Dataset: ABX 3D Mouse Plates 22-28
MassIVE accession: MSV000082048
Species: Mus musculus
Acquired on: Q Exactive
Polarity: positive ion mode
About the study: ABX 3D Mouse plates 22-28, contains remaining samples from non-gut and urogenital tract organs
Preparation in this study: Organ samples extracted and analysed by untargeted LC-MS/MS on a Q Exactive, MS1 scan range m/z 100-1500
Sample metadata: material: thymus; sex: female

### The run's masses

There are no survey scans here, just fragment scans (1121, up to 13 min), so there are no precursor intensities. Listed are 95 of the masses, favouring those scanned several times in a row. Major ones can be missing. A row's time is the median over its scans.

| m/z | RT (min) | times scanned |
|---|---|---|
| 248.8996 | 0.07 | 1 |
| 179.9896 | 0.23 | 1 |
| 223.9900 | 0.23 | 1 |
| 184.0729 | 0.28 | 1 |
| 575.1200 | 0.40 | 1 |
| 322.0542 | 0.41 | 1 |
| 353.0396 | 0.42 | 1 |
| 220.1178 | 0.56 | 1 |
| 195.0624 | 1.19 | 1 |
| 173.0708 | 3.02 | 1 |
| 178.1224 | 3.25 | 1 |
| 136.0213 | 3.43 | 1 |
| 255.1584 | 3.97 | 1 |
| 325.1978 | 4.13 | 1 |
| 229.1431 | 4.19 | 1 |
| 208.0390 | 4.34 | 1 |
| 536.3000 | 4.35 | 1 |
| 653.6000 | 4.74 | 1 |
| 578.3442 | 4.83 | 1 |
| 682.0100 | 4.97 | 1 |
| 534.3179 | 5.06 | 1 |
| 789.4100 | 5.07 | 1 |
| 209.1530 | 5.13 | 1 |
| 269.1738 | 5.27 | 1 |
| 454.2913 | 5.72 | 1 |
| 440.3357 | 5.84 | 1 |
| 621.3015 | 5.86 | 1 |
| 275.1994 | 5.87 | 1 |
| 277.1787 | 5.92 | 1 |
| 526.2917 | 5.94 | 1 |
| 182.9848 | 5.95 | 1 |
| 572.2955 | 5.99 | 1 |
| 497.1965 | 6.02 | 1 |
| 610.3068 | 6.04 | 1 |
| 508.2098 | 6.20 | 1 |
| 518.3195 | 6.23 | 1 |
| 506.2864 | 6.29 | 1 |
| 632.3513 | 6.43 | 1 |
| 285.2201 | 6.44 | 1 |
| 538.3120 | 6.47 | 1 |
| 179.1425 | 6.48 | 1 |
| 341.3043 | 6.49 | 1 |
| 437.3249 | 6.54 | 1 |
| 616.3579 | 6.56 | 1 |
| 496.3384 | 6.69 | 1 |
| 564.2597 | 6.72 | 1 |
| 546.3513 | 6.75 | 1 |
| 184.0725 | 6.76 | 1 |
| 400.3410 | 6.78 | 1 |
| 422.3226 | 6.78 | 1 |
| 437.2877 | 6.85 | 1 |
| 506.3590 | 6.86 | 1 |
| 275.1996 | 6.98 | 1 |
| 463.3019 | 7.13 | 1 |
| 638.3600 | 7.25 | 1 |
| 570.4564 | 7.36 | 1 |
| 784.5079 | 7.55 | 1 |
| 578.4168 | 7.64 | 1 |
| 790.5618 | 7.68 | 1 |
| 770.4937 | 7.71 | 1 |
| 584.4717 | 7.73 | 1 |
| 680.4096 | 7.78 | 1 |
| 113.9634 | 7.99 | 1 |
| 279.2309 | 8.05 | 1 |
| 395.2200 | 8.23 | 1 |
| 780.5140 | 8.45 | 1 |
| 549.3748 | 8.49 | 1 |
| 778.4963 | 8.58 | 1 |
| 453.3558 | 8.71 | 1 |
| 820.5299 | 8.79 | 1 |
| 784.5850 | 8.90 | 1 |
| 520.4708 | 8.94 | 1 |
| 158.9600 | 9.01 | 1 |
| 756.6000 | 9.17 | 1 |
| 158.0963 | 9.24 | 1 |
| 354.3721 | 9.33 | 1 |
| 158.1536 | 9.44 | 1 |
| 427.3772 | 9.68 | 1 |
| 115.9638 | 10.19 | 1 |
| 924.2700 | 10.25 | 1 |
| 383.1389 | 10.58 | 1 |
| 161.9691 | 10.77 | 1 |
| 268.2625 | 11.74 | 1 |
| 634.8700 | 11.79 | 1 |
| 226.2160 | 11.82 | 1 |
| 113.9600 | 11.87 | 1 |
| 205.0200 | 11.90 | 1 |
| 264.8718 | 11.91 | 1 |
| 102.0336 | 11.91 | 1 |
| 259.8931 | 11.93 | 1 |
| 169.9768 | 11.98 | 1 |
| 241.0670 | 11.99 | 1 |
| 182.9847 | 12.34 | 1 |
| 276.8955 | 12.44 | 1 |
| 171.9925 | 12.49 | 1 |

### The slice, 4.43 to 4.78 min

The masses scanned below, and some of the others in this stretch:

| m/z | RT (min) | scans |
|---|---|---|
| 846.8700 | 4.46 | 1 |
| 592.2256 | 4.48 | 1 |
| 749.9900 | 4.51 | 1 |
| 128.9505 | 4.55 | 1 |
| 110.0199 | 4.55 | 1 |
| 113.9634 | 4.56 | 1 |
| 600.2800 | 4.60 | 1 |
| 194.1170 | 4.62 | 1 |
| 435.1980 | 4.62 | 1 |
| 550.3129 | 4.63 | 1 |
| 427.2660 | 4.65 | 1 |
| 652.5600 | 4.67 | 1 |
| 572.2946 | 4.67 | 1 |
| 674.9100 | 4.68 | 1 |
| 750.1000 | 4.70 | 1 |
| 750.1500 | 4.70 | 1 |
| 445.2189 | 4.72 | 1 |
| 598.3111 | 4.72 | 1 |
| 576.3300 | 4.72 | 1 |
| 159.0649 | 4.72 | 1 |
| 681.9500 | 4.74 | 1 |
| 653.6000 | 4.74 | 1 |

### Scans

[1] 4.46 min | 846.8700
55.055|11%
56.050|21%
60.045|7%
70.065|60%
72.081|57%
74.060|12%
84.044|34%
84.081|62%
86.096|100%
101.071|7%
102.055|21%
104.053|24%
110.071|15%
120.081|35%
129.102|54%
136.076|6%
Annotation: Fragments with one fitting formula: 136.076 C8H10NO+, 129.102 C6H13N2O+, 120.081 C8H10N+, 110.071 C5H8N3+, 102.055 C4H8NO2+, 101.071 C4H9N2O+, 86.096 C5H12N+, 84.081 C5H10N+, 84.044 C4H6NO+, 74.060 C3H8NO+, 72.081 C4H10N+, 70.065 C4H8N+, 60.045 C2H6NO+, 56.050 C3H6N+, 55.055 C4H7+. No formula scored well. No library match.

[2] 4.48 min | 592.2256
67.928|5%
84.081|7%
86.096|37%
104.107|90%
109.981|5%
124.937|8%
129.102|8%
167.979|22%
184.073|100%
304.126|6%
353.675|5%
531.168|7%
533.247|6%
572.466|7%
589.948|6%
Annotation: Fragments with one fitting formula: 129.102 C6H13N2O+, 104.107 C5H14NO+, 86.096 C5H12N+, 84.081 C5H10N+. Formula candidates: C29H35N3NaO9+, score 0.13. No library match.

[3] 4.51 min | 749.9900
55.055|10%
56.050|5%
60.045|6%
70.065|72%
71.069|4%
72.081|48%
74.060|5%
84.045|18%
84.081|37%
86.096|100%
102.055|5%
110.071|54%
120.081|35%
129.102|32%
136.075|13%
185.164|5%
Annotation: Fragments with one fitting formula: 136.075 C8H10NO+, 129.102 C6H13N2O+, 120.081 C8H10N+, 110.071 C5H8N3+, 86.096 C5H12N+, 84.081 C5H10N+, 84.045 C4H6NO+, 74.060 C3H8NO+, 72.081 C4H10N+, 70.065 C4H8N+, 60.045 C2H6NO+, 56.050 C3H6N+, 55.055 C4H7+. No formula scored well. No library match.

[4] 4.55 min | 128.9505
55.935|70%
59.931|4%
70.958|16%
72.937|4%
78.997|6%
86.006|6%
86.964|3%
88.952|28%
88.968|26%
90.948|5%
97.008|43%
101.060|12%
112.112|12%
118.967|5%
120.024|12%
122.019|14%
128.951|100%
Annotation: Likely inorganic or metal-containing ion. Estimated probability 0.80.

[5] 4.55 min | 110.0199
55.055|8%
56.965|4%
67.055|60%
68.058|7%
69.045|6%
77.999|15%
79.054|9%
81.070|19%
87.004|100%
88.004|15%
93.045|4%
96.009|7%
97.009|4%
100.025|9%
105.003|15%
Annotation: Likely inorganic or metal-containing ion. This scan alone may not settle the call. Estimated probability 0.89.

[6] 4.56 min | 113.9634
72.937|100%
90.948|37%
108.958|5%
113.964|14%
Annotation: Likely inorganic or metal-containing ion. Estimated probability 0.80.

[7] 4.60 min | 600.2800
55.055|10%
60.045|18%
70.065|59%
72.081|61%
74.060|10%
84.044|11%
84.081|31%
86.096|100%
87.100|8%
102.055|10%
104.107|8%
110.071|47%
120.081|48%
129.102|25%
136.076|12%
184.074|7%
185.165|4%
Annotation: Fragments with one fitting formula: 136.076 C8H10NO+, 129.102 C6H13N2O+, 120.081 C8H10N+, 110.071 C5H8N3+, 104.107 C5H14NO+, 102.055 C4H8NO2+, 86.096 C5H12N+, 84.081 C5H10N+, 84.044 C4H6NO+, 74.060 C3H8NO+, 72.081 C4H10N+, 70.065 C4H8N+, 60.045 C2H6NO+, 55.055 C4H7+. No formula scored well. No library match.

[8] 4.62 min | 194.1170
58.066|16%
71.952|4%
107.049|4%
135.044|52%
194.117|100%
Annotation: [M]+ of C11H16NO2; best candidate, uncertain: (4-carboxyphenyl)methyl-trimethylazanium, C[N+](C)(C)Cc1ccc(C(=O)O)cc1. Estimated probability 0.57.
Structure candidates for C11H16NO2 [M]+, most likely first:
(4-carboxyphenyl)methyl-trimethylazanium, C[N+](C)(C)Cc1ccc(C(=O)O)cc1 0.57
(3-carboxyphenyl)methyl-trimethylazanium, C[N+](C)(C)Cc1cccc(C(=O)O)c1 0.06
none of these 0.37
Annotated peaks:
58.066 = C3H8N+
107.049 = C7H7O+
135.044 = C8H7O2+
194.117 = precursor

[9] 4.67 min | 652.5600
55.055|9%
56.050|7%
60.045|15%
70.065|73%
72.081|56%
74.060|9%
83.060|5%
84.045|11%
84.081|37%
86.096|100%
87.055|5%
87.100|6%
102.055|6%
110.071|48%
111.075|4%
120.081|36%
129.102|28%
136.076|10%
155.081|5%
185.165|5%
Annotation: Fragments with one fitting formula: 136.076 C8H10NO+, 129.102 C6H13N2O+, 120.081 C8H10N+, 110.071 C5H8N3+, 102.055 C4H8NO2+, 87.055 C3H7N2O+, 86.096 C5H12N+, 84.081 C5H10N+, 84.045 C4H6NO+, 74.060 C3H8NO+, 72.081 C4H10N+, 70.065 C4H8N+, 60.045 C2H6NO+, 56.050 C3H6N+, 55.055 C4H7+. Formula candidates: C38H74N3O5+, score 0.44. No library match.

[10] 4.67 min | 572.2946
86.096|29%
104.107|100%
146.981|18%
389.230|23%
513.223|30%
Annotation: Best ion formula, uncertain: C26H48NNaO9P+. Estimated probability 0.56.
Annotated peaks:
86.096 = C5H12N+
104.107 = C5H14NO+
146.981 = C2H5NaO4P+
513.223 = C23H39NaO9P+

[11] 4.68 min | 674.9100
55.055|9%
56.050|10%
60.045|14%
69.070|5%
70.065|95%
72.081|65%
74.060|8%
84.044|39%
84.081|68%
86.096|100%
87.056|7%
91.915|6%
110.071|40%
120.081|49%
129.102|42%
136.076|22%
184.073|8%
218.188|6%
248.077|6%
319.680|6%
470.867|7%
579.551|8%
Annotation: Fragments with one fitting formula: 136.076 C8H10NO+, 129.102 C6H13N2O+, 120.081 C8H10N+, 110.071 C5H8N3+, 87.056 C3H7N2O+, 86.096 C5H12N+, 84.081 C5H10N+, 84.044 C4H6NO+, 74.060 C3H8NO+, 72.081 C4H10N+, 70.065 C4H8N+, 69.070 C5H9+, 60.045 C2H6NO+, 56.050 C3H6N+, 55.055 C4H7+. No formula scored well. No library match.

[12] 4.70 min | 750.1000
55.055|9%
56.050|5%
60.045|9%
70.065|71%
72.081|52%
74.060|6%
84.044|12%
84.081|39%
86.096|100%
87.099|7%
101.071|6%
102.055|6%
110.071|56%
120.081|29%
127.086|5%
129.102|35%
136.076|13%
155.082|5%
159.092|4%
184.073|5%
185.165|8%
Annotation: Fragments with one fitting formula: 136.076 C8H10NO+, 129.102 C6H13N2O+, 120.081 C8H10N+, 110.071 C5H8N3+, 102.055 C4H8NO2+, 101.071 C4H9N2O+, 86.096 C5H12N+, 84.081 C5H10N+, 84.044 C4H6NO+, 74.060 C3H8NO+, 72.081 C4H10N+, 70.065 C4H8N+, 60.045 C2H6NO+, 56.050 C3H6N+, 55.055 C4H7+. No formula scored well. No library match.

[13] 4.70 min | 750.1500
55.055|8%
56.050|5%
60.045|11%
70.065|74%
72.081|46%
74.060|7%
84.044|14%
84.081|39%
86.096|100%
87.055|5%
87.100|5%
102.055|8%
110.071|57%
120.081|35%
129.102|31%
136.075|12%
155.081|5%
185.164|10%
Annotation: Fragments with one fitting formula: 155.081 C7H11N2O2+, 136.075 C8H10NO+, 129.102 C6H13N2O+, 120.081 C8H10N+, 110.071 C5H8N3+, 102.055 C4H8NO2+, 86.096 C5H12N+, 84.081 C5H10N+, 84.044 C4H6NO+, 74.060 C3H8NO+, 72.081 C4H10N+, 70.065 C4H8N+, 60.045 C2H6NO+, 56.050 C3H6N+, 55.055 C4H7+. No formula scored well. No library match.

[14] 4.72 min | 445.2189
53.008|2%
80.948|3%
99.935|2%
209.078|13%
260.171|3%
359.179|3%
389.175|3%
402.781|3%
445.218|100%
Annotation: Best ion formula, uncertain: C23H34NaO7+. This scan alone may not settle the call.

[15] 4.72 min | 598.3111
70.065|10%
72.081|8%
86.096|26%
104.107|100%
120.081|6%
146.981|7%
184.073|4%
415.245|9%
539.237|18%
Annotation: Best ion formula, uncertain: C28H50NNaO9P+. Estimated probability 0.59. Likely class: Glycerophospholipids.
Annotated peaks:
70.065 = C4H8N+
72.081 = C4H10N+
86.096 = C5H12N+
104.107 = C5H14NO+
120.081 = C8H10N+
146.981 = C2H5NaO4P+
539.237 = C25H41NaO9P+

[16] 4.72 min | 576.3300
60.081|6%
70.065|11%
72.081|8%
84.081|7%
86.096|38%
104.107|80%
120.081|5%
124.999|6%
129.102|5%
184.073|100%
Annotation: Ion C28H51NO9P+, likely [M+H]+ of C28H50NO9P; structure open. Estimated probability 0.96. Likely class: Glycerophospholipids.
Annotated peaks:
60.081 = C3H10N+
70.065 = C4H8N+
72.081 = C4H10N+
84.081 = C5H10N+
86.096 = C5H12N+
104.107 = C5H14NO+
120.081 = C8H10N+
124.999 = C2H6O4P+
184.073 = C5H15NO4P+

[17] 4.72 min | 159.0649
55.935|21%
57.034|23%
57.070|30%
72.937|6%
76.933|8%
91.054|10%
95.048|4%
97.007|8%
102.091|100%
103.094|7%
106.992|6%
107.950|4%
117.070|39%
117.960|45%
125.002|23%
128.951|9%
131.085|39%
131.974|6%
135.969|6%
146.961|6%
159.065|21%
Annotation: Best ion formula, uncertain: C7H11O4+. This scan alone may not settle the call.

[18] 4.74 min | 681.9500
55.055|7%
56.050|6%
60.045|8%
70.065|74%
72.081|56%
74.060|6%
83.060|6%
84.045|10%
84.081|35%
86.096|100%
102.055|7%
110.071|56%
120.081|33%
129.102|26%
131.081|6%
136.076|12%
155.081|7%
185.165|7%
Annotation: Fragments with one fitting formula: 155.081 C7H11N2O2+, 136.076 C8H10NO+, 131.081 C5H11N2O2+, 129.102 C6H13N2O+, 120.081 C8H10N+, 110.071 C5H8N3+, 102.055 C4H8NO2+, 86.096 C5H12N+, 84.081 C5H10N+, 84.045 C4H6NO+, 83.060 C4H7N2+, 74.060 C3H8NO+, 72.081 C4H10N+, 70.065 C4H8N+, 60.045 C2H6NO+, 56.050 C3H6N+, 55.055 C4H7+. No formula scored well. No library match.

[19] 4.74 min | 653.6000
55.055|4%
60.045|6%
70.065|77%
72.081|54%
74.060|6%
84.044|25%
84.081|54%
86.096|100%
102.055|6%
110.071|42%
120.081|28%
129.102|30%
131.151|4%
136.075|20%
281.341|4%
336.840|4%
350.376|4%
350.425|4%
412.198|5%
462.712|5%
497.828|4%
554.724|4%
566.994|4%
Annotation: Fragments with one fitting formula: 136.075 C8H10NO+, 129.102 C6H13N2O+, 120.081 C8H10N+, 110.071 C5H8N3+, 102.055 C4H8NO2+, 86.096 C5H12N+, 84.081 C5H10N+, 84.044 C4H6NO+, 74.060 C3H8NO+, 72.081 C4H10N+, 70.065 C4H8N+, 60.045 C2H6NO+. No formula scored well. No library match.

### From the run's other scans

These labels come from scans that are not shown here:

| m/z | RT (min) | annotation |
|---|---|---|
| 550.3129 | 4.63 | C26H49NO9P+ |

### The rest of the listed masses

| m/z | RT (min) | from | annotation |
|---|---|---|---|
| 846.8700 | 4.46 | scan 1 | no label |
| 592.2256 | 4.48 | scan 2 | no label |
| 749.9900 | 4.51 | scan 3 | no label |
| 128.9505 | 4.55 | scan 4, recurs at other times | probably an inorganic or metal-containing ion (perhaps background, or a peak's tail) |
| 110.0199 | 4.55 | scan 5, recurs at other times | probably an inorganic or metal-containing ion (perhaps background, or a peak's tail) |
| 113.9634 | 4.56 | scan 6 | probably an inorganic or metal-containing ion |
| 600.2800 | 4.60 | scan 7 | no label |
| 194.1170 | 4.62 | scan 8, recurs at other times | tentatively (4-carboxyphenyl)methyl-trimethylazanium, C11H16NO2 [M]+, usually a lab contaminant (perhaps background, or a peak's tail) |
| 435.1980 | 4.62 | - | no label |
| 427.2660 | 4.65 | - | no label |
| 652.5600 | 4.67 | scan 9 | no label |
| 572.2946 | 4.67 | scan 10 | tentatively C26H48NNaO9P+ |
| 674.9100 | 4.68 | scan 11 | no label |
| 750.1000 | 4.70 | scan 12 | no label |
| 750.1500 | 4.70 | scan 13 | no label |
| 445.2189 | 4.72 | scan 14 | tentatively C23H34NaO7+ |
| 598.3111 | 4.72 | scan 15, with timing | probably [M+Na]+ of the molecule that gives 576.3300 (C28H50NO9P) |
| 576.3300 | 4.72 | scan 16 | probably C28H50NO9P [M+H]+ |
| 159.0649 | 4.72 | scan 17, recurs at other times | tentatively C7H11O4+ (perhaps background, or a peak's tail) |
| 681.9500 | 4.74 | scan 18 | no label |
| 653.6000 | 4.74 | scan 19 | no label |

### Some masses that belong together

- At 4.72 min, 2 masses probably come from one molecule, C28H50NO9P: 576.3300 [M+H]+ and 598.3111 [M+Na]+.